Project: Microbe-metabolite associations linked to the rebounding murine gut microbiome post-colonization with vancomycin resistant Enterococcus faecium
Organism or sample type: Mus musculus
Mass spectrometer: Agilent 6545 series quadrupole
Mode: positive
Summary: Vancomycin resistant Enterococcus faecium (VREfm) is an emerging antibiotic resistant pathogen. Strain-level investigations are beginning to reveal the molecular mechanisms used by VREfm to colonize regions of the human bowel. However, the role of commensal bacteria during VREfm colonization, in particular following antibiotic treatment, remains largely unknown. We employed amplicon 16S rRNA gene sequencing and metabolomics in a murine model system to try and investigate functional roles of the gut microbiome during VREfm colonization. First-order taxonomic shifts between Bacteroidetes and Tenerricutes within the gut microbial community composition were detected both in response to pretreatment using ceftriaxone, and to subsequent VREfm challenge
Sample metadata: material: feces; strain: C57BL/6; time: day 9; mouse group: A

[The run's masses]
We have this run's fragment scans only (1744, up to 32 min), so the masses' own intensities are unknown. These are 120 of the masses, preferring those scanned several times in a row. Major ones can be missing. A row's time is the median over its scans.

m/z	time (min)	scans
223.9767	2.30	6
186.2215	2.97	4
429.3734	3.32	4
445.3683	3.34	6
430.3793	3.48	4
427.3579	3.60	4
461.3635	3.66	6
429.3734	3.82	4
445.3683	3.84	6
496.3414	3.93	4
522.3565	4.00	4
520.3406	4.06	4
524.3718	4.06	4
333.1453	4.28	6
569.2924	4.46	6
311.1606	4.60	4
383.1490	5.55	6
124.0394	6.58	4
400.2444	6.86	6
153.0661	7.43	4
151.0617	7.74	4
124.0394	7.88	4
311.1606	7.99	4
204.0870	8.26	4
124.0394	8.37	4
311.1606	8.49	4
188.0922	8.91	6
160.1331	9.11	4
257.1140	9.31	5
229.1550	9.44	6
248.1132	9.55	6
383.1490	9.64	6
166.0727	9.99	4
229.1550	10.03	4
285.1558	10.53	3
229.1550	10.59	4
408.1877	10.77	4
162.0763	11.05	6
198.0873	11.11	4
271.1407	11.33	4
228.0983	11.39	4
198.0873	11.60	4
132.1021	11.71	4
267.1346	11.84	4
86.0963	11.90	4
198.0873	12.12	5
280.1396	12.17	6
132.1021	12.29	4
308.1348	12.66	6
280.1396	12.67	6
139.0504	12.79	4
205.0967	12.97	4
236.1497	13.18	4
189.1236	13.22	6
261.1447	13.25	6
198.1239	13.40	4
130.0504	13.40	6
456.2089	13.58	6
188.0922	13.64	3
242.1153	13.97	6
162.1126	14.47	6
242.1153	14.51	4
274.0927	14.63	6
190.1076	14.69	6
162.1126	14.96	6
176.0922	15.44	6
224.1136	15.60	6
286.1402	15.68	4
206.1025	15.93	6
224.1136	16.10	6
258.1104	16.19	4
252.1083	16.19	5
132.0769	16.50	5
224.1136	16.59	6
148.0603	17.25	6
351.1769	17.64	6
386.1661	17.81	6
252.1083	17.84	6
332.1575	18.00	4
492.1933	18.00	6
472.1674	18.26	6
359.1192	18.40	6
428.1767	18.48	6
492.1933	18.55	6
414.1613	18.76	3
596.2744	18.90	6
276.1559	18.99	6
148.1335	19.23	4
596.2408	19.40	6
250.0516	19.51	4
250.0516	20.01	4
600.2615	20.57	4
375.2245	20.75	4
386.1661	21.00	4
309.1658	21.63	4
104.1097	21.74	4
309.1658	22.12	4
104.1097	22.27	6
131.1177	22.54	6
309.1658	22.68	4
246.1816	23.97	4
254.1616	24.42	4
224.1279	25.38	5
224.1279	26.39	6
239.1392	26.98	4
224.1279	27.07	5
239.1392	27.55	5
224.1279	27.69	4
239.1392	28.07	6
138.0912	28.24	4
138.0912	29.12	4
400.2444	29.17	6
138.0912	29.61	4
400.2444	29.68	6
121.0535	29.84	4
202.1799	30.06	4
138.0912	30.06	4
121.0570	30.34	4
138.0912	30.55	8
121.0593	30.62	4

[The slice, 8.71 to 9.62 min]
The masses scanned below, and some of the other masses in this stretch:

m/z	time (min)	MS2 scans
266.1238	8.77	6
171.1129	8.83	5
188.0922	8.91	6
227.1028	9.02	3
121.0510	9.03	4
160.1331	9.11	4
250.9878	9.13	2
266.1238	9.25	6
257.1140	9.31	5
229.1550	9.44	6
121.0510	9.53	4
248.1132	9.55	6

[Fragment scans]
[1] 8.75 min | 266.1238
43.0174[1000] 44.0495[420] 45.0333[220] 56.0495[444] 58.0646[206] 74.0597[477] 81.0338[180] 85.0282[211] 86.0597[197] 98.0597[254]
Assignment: Ion C10H20NO7+, likely [M+H]+ of C10H19NO7; structure open.
Chance of each structure for C10H19NO7 [M+H]+:
- CC(=O)N(CCO)C1C(O)OC(CO)C(O)C1O (in silico) 0.15
- CC(=O)OC1C(O)COC(O)(CNCCO)C1O (in silico) 0.03
- not listed 0.82
Peaks:
- 43.0174 = C2H3O+
- 44.0495 = C2H6N+
- 45.0333 = C2H5O+
- 56.0495 = C3H6N+
- 58.0646 = C3H8N+
- 74.0597 = C3H8NO+
- 81.0338 = C5H5O+
- 85.0282 = C4H5O2+
- 86.0597 = C4H8NO+
- 98.0597 = C5H8NO+

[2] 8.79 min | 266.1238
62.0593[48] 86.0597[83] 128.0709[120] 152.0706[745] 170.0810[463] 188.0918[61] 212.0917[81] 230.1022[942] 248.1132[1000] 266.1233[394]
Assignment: Ion C10H20NO7+, likely [M+H]+ of C10H19NO7; structure open.
Peaks:
- 62.0593 = C2H8NO+
- 86.0597 = C4H8NO+
- 128.0709 = C6H10NO2+
- 152.0706 = C8H10NO2+
- 170.0810 = C8H12NO3+
- 188.0918 = C8H14NO4+
- 212.0917 = C10H14NO4+
- 230.1022 = C10H16NO5+
- 248.1132 = C10H18NO6+
- 266.1233 = C10H20NO7+ precursor

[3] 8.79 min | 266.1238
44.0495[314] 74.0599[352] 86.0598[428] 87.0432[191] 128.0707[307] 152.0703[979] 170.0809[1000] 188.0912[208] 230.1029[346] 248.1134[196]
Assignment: Ion C10H20NO7+, likely [M+H]+ of C10H19NO7; structure open.
Peaks:
- 44.0495 = C2H6N+
- 74.0599 = C3H8NO+
- 86.0598 = C4H8NO+
- 87.0432 = C4H7O2+
- 128.0707 = C6H10NO2+
- 152.0703 = C8H10NO2+
- 170.0809 = C8H12NO3+
- 188.0912 = C8H14NO4+

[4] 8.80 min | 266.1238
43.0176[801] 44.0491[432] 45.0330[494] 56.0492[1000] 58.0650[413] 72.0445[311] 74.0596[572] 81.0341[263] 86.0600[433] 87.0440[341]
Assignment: Ion C10H20NO7+, likely [M+H]+ of C10H19NO7; structure open.
Chance of each structure for C10H19NO7 [M+H]+:
- CC(=O)N(CCO)C1C(O)OC(CO)C(O)C1O (in silico) 0.15
- CC(=O)OC1C(O)COC(O)(CNCCO)C1O (in silico) 0.03
- not listed 0.82
Peaks:
- 43.0176 = C2H3O+
- 44.0491 = C2H6N+
- 45.0330 = C2H5O+
- 56.0492 = C3H6N+
- 58.0650 = C3H8N+
- 72.0445 = C3H6NO+
- 74.0596 = C3H8NO+
- 81.0341 = C5H5O+
- 86.0600 = C4H8NO+
- 87.0440 = C4H7O2+

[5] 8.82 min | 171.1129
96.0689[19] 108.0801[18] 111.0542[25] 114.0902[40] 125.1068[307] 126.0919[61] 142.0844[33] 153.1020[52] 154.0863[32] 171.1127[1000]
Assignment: The ion is C8H15N2O2+.
Chance of each structure for C8H14N2O2 [M+H]+:
- O=C(O)C1CC2CCCNC2N1 0.08
- O=C(O)C1CN2CCCC2CN1 0.03
- not listed 0.89
Peaks:
- 108.0801 = C7H10N+
- 111.0542 = C5H7N2O+
- 114.0902 = C6H12NO+
- 125.1068 = C7H13N2+
- 126.0919 = C7H12NO+
- 153.1020 = C8H13N2O+
- 154.0863 = C8H12NO2+
- 171.1127 = C8H15N2O2+ precursor

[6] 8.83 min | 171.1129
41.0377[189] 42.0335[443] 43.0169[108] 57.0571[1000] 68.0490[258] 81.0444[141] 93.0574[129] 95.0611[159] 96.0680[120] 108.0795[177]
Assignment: Ion C8H15N2O2+, likely [M+H]+ of C8H14N2O2; structure open.
Peaks:
- 41.0377 = C3H5+
- 42.0335 = C2H4N+
- 43.0169 = C2H3O+
- 68.0490 = C4H6N+
- 81.0444 = C4H5N2+
- 93.0574 = C6H7N+•

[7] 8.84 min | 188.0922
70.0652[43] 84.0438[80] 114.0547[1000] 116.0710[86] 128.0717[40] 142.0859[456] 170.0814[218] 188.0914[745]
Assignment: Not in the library, but it fragments like 1-Methylpiperidine-2-carboxylic acid (CN1CCCCC1C(=O)O) offset by +43.9898 = +CO2. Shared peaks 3, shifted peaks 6. That gives C8H13NO4 ([M+H]+). The formula is firmer than the structure.
Peaks:
- 70.0652 = C4H8N+
- 114.0547 = C5H8NO2+
- 142.0859 = C7H12NO2+
- 188.0914 = C8H14NO4+ precursor

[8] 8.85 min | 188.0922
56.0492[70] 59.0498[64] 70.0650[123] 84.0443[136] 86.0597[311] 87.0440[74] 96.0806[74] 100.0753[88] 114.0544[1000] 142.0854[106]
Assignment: The ion is C8H14NO4+.
Peaks:
- 56.0492 = C3H6N+
- 59.0498 = C3H7O+
- 70.0650 = C4H8N+
- 84.0443 = C4H6NO+
- 86.0597 = C4H8NO+
- 87.0440 = C4H7O2+
- 96.0806 = C6H10N+
- 100.0753 = C5H10NO+
- 114.0544 = C5H8NO2+
- 142.0854 = C7H12NO2+

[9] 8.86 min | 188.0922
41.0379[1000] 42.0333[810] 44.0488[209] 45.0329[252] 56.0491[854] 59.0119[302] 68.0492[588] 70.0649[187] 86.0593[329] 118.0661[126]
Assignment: The ion is C8H14NO4+.
Peaks:
- 41.0379 = C3H5+
- 42.0333 = C2H4N+
- 44.0488 = C2H6N+
- 45.0329 = C2H5O+
- 56.0491 = C3H6N+
- 59.0119 = C2H3O2+
- 68.0492 = C4H6N+
- 70.0649 = C4H8N+
- 86.0593 = C4H8NO+

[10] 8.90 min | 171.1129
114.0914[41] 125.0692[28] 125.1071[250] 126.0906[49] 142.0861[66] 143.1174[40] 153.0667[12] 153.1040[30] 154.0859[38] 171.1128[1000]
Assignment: The ion is C8H15N2O2+. Class: Carboxylic acids and derivatives.
Peaks:
- 114.0914 = C6H12NO+
- 125.1071 = C7H13N2+
- 126.0906 = C7H12NO+
- 142.0861 = C7H12NO2+
- 143.1174 = C7H15N2O+
- 154.0859 = C8H12NO2+
- 171.1128 = C8H15N2O2+ precursor

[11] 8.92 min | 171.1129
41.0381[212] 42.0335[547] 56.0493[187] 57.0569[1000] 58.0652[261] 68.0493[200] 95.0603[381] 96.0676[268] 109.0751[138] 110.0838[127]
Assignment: Ion C8H15N2O2+, likely [M+H]+ of C8H14N2O2; structure open.
Peaks:
- 41.0381 = C3H5+
- 42.0335 = C2H4N+
- 56.0493 = C3H6N+
- 58.0652 = C3H8N+
- 68.0493 = C4H6N+
- 95.0603 = C5H7N2+
- 109.0751 = C6H9N2+

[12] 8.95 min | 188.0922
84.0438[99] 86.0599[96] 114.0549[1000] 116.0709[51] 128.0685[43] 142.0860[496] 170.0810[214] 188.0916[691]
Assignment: Ion C8H14NO4+, likely [M+H]+ of C8H13NO4; structure open.
Peaks:
- 84.0438 = C4H6NO+
- 86.0599 = C4H8NO+
- 114.0549 = C5H8NO2+
- 116.0709 = C5H10NO2+
- 142.0860 = C7H12NO2+
- 170.0810 = C8H12NO3+
- 188.0916 = C8H14NO4+ precursor

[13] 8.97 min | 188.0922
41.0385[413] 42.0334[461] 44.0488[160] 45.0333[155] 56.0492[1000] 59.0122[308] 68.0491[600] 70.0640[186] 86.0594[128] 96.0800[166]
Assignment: The ion is C8H14NO4+.
Peaks:
- 41.0385 = C3H5+
- 42.0334 = C2H4N+
- 44.0488 = C2H6N+
- 45.0333 = C2H5O+
- 56.0492 = C3H6N+
- 59.0122 = C2H3O2+
- 68.0491 = C4H6N+
- 70.0640 = C4H8N+
- 86.0594 = C4H8NO+
- 96.0800 = C6H10N+

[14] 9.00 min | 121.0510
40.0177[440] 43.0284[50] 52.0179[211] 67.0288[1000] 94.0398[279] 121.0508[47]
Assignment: Neutral formula C5H4N4 ([M+H]+); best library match Purine, SMILES c1ncc2nc[nH]c2n1.
Peaks:
- 40.0177 = C2H2N+
- 52.0179 = C3H2N+
- 67.0288 = C3H3N2+
- 94.0398 = C4H4N3+
- 121.0508 = C5H5N4+ precursor

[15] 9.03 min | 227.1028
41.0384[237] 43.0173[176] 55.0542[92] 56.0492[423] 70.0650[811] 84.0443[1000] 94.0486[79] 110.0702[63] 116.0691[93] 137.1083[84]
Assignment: Ion C10H15N2O4+, likely [M+H]+ of C10H14N2O4; structure open.
Peaks:
- 41.0384 = C3H5+
- 43.0173 = C2H3O+
- 55.0542 = C4H7+
- 56.0492 = C3H6N+
- 70.0650 = C4H8N+
- 84.0443 = C4H6NO+

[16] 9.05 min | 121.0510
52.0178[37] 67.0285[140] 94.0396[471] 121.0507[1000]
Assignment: Purine, C5H4N4, [M+H]+, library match (level 2). SMILES c1ncnc2[nH]cnc12.
Peaks:
- 52.0178 = C3H2N+
- 67.0285 = C3H3N2+
- 94.0396 = C4H4N3+
- 121.0507 = C5H5N4+ precursor

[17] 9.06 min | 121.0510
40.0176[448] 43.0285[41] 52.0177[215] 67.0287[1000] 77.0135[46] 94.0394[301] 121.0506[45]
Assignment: Neutral formula C5H4N4 ([M+H]+); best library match Purine, SMILES c12ncncc1nc[nH]2.
Peaks:
- 40.0176 = C2H2N+
- 52.0177 = C3H2N+
- 67.0287 = C3H3N2+
- 94.0394 = C4H4N3+
- 121.0506 = C5H5N4+ precursor

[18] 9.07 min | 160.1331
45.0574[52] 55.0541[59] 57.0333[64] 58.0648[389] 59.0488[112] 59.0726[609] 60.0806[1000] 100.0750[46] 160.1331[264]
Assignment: The ion is C8H18NO2+.
Peaks:
- 55.0541 = C4H7+
- 57.0333 = C3H5O+
- 58.0648 = C3H8N+
- 59.0488 = C3H7O+
- 60.0806 = C3H10N+
- 100.0750 = C5H10NO+
- 160.1331 = C8H18NO2+ precursor

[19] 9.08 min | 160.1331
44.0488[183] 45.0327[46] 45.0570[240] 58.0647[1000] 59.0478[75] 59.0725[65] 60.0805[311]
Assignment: The ion is C8H18NO2+.
Peaks:
- 44.0488 = C2H6N+
- 45.0327 = C2H5O+
- 58.0647 = C3H8N+
- 60.0805 = C3H10N+

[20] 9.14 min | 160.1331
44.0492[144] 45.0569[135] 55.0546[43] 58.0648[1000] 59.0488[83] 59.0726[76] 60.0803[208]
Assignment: The ion is C8H18NO2+.
Peaks:
- 44.0492 = C2H6N+
- 55.0546 = C4H7+
- 58.0648 = C3H8N+
- 59.0488 = C3H7O+
- 60.0803 = C3H10N+

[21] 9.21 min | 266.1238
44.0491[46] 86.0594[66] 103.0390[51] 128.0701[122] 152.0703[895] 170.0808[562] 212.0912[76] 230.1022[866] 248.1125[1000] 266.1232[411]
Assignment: Ion C10H20NO7+, likely [M+H]+ of C10H19NO7; structure open.
Peaks:
- 44.0491 = C2H6N+
- 86.0594 = C4H8NO+
- 103.0390 = C4H7O3+
- 128.0701 = C6H10NO2+
- 152.0703 = C8H10NO2+
- 170.0808 = C8H12NO3+
- 212.0912 = C10H14NO4+
- 230.1022 = C10H16NO5+
- 248.1125 = C10H18NO6+
- 266.1232 = C10H20NO7+ precursor

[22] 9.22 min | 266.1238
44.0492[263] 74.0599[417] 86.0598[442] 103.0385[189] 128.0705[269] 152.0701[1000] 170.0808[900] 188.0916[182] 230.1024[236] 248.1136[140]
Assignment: The ion is C10H20NO7+.
Peaks:
- 44.0492 = C2H6N+
- 74.0599 = C3H8NO+
- 86.0598 = C4H8NO+
- 103.0385 = C4H7O3+
- 128.0705 = C6H10NO2+
- 152.0701 = C8H10NO2+
- 170.0808 = C8H12NO3+
- 188.0916 = C8H14NO4+
- 230.1024 = C10H16NO5+

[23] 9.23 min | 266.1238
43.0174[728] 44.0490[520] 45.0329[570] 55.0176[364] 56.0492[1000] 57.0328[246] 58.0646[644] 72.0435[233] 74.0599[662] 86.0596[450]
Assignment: Ion C10H20NO7+, likely [M+H]+ of C10H19NO7; structure open.
Chance of each structure for C10H19NO7 [M+H]+:
- CC(=O)N(CCO)C1C(O)OC(CO)C(O)C1O (in silico) 0.15
- CC(=O)OC1C(O)COC(O)(CNCCO)C1O (in silico) 0.03
- not listed 0.82
Peaks:
- 43.0174 = C2H3O+
- 44.0490 = C2H6N+
- 45.0329 = C2H5O+
- 55.0176 = C3H3O+
- 56.0492 = C3H6N+
- 57.0328 = C3H5O+
- 58.0646 = C3H8N+
- 72.0435 = C3H6NO+
- 74.0599 = C3H8NO+
- 86.0596 = C4H8NO+

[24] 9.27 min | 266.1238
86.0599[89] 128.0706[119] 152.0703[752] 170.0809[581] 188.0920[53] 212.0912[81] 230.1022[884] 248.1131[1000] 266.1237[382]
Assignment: Ion C10H20NO7+, likely [M+H]+ of C10H19NO7; structure open.
Peaks:
- 86.0599 = C4H8NO+
- 128.0706 = C6H10NO2+
- 152.0703 = C8H10NO2+
- 170.0809 = C8H12NO3+
- 188.0920 = C8H14NO4+
- 212.0912 = C10H14NO4+
- 230.1022 = C10H16NO5+
- 248.1131 = C10H18NO6+
- 266.1237 = C10H20NO7+ precursor

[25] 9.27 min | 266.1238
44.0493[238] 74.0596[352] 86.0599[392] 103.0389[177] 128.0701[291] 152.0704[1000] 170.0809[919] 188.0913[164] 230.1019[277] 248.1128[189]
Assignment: The ion is C10H20NO7+.
Peaks:
- 44.0493 = C2H6N+
- 74.0596 = C3H8NO+
- 86.0599 = C4H8NO+
- 103.0389 = C4H7O3+
- 128.0701 = C6H10NO2+
- 152.0704 = C8H10NO2+
- 170.0809 = C8H12NO3+
- 188.0913 = C8H14NO4+
- 230.1019 = C10H16NO5+
- 248.1128 = C10H18NO6+

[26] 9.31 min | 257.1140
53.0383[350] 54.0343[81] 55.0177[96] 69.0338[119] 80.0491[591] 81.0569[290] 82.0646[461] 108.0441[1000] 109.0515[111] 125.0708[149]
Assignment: The ion is C11H17N2O5+.
Chance of each structure for C11H16N2O5 [M+H]+:
- 1-(beta-Ribofuranosyl)-1,4-dihydronicotinamide, NC(=O)C1=CN(C2OC(CO)C(O)C2O)C=CC1 0.48
- not listed 0.52
Peaks:
- 53.0383 = C4H5+
- 54.0343 = C3H4N+
- 55.0177 = C3H3O+
- 69.0338 = C4H5O+
- 80.0491 = C5H6N+
- 82.0646 = C5H8N+
- 108.0441 = C6H6NO+
- 109.0515 = C6H7NO+•
- 125.0708 = C6H9N2O+

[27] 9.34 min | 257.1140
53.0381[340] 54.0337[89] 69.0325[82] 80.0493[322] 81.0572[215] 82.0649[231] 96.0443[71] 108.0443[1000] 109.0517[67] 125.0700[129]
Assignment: The ion is C11H17N2O5+.
Chance of each structure for C11H16N2O5 [M+H]+:
- 1-(beta-Ribofuranosyl)-1,4-dihydronicotinamide, NC(=O)C1=CN(C2OC(CO)C(O)C2O)C=CC1 0.48
- not listed 0.52
Peaks:
- 53.0381 = C4H5+
- 54.0337 = C3H4N+
- 69.0325 = C4H5O+
- 80.0493 = C5H6N+
- 82.0649 = C5H8N+
- 96.0443 = C5H6NO+
- 108.0443 = C6H6NO+
- 125.0700 = C6H9N2O+

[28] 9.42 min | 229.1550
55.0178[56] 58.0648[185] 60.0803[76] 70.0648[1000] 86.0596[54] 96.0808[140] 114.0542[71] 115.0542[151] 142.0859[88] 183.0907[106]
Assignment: The ion is C11H21N2O3+. Class: Carboxylic acids and derivatives.
Peaks:
- 55.0178 = C3H3O+
- 58.0648 = C3H8N+
- 60.0803 = C3H10N+
- 70.0648 = C4H8N+
- 86.0596 = C4H8NO+
- 96.0808 = C6H10N+
- 114.0542 = C5H8NO2+
- 115.0542 = C9H7+
- 142.0859 = C7H12NO2+

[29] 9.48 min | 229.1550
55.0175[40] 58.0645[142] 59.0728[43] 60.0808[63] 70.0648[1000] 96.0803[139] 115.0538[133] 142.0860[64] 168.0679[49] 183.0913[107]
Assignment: The ion is C11H21N2O3+. Class: Carboxylic acids and derivatives.
Peaks:
- 55.0175 = C3H3O+
- 58.0645 = C3H8N+
- 60.0808 = C3H10N+
- 70.0648 = C4H8N+
- 96.0803 = C6H10N+
- 115.0538 = C9H7+
- 142.0860 = C7H12NO2+

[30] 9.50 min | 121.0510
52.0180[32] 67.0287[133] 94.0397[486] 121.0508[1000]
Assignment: C5H4N4, seen as [M+H]+. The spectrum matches Purine, c1ncc2nc[nH]c2n1 (MSI level 2).
Peaks:
- 52.0180 = C3H2N+
- 67.0287 = C3H3N2+
- 94.0397 = C4H4N3+
- 121.0508 = C5H5N4+ precursor

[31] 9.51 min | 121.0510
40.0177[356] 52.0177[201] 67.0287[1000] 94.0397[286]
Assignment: Putatively Purine (C5H4N4, [M+H]+): c1ncc2nc[nH]c2n1.
Peaks:
- 40.0177 = C2H2N+
- 52.0177 = C3H2N+
- 67.0287 = C3H3N2+
- 94.0397 = C4H4N3+

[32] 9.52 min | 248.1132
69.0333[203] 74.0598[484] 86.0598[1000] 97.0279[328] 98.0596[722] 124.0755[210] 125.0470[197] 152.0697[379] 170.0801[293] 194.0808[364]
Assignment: The ion is C10H18NO6+.
Peaks:
- 69.0333 = C4H5O+
- 74.0598 = C3H8NO+
- 86.0598 = C4H8NO+
- 97.0279 = C5H5O2+
- 98.0596 = C5H8NO+
- 124.0755 = C7H10NO+
- 125.0470 = C6H7NO2+•
- 152.0697 = C8H10NO2+
- 170.0801 = C8H12NO3+
- 194.0808 = C10H12NO3+

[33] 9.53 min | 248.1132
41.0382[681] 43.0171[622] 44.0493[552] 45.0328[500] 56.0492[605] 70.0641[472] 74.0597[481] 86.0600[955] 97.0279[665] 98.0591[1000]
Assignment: The ion is C10H18NO6+.
Chance of each structure for C10H17NO6 [M+H]+:
- Linamarin, CC(C)(C#N)OC1OC(CO)C(O)C(O)C1O 0.25
- C=CC(=O)N(C)C1C(O)OC(CO)C(O)C1O 0.09
- not listed 0.66
Peaks:
- 41.0382 = C3H5+
- 43.0171 = C2H3O+
- 44.0493 = C2H6N+
- 45.0328 = C2H5O+
- 56.0492 = C3H6N+
- 70.0641 = C4H8N+
- 74.0597 = C3H8NO+
- 86.0600 = C4H8NO+
- 97.0279 = C5H5O2+
- 98.0591 = C5H8NO+

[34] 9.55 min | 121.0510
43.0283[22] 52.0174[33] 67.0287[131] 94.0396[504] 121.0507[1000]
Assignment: Purine, C5H4N4, [M+H]+, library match (level 2). SMILES n1c[nH]c2ncncc12.
Peaks:
- 52.0174 = C3H2N+
- 67.0287 = C3H3N2+
- 94.0396 = C4H4N3+
- 121.0507 = C5H5N4+ precursor

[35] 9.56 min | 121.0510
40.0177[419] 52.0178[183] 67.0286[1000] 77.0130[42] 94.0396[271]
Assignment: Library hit: Purine; C5H4N4; [M+H]+; c1ncc2nc[nH]c2n1.
Peaks:
- 40.0177 = C2H2N+
- 52.0178 = C3H2N+
- 67.0286 = C3H3N2+
- 94.0396 = C4H4N3+

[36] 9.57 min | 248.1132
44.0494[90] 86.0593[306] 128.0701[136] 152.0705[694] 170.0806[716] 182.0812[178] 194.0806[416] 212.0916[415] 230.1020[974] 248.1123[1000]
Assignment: The ion is C10H18NO6+.
Peaks:
- 44.0494 = C2H6N+
- 86.0593 = C4H8NO+
- 128.0701 = C6H10NO2+
- 152.0705 = C8H10NO2+
- 170.0806 = C8H12NO3+
- 182.0812 = C9H12NO3+
- 194.0806 = C10H12NO3+
- 212.0916 = C10H14NO4+
- 230.1020 = C10H16NO5+
- 248.1123 = C10H18NO6+ precursor

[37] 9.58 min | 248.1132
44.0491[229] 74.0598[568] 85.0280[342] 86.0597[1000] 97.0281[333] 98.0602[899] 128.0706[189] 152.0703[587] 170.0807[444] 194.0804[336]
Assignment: The ion is C10H18NO6+.
Peaks:
- 44.0491 = C2H6N+
- 74.0598 = C3H8NO+
- 85.0280 = C4H5O2+
- 86.0597 = C4H8NO+
- 97.0281 = C5H5O2+
- 98.0602 = C5H8NO+
- 128.0706 = C6H10NO2+
- 152.0703 = C8H10NO2+
- 170.0807 = C8H12NO3+
- 194.0804 = C10H12NO3+

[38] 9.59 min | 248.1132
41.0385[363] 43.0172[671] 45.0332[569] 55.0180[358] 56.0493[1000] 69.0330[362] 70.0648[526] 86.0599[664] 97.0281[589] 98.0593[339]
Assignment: The ion is C10H18NO6+.
Chance of each structure for C10H17NO6 [M+H]+:
- Linamarin, CC(C)(C#N)OC1OC(CO)C(O)C(O)C1O 0.25
- C=CC(=O)N(C)C1C(O)OC(CO)C(O)C1O 0.09
- not listed 0.66
Peaks:
- 41.0385 = C3H5+
- 43.0172 = C2H3O+
- 45.0332 = C2H5O+
- 55.0180 = C3H3O+
- 56.0493 = C3H6N+
- 69.0330 = C4H5O+
- 70.0648 = C4H8N+
- 86.0599 = C4H8NO+
- 97.0281 = C5H5O2+
- 98.0593 = C5H8NO+

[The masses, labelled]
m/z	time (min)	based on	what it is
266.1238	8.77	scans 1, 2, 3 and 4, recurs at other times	probably C10H19NO7 [M+H]+ (perhaps background, or a peak's tail)
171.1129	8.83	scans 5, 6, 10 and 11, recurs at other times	probably C8H14N2O2 [M+H]+ (perhaps background, or a peak's tail)
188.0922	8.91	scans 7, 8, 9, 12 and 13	probably C8H13NO4 [M+H]+
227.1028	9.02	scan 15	probably C10H14N2O4 [M+H]+
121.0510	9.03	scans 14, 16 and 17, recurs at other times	putatively Purine, C5H4N4 [M+H]+ (perhaps background, or a peak's tail)
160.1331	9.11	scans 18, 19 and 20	C8H18NO2+
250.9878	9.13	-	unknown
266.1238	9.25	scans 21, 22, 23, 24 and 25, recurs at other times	probably C10H19NO7 [M+H]+ (perhaps background, or a peak's tail)
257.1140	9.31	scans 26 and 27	C11H17N2O5+
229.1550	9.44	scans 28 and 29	C11H21N2O3+
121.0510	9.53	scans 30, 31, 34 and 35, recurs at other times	putatively Purine, C5H4N4 [M+H]+ (perhaps background, or a peak's tail)
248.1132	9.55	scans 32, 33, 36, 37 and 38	C10H18NO6+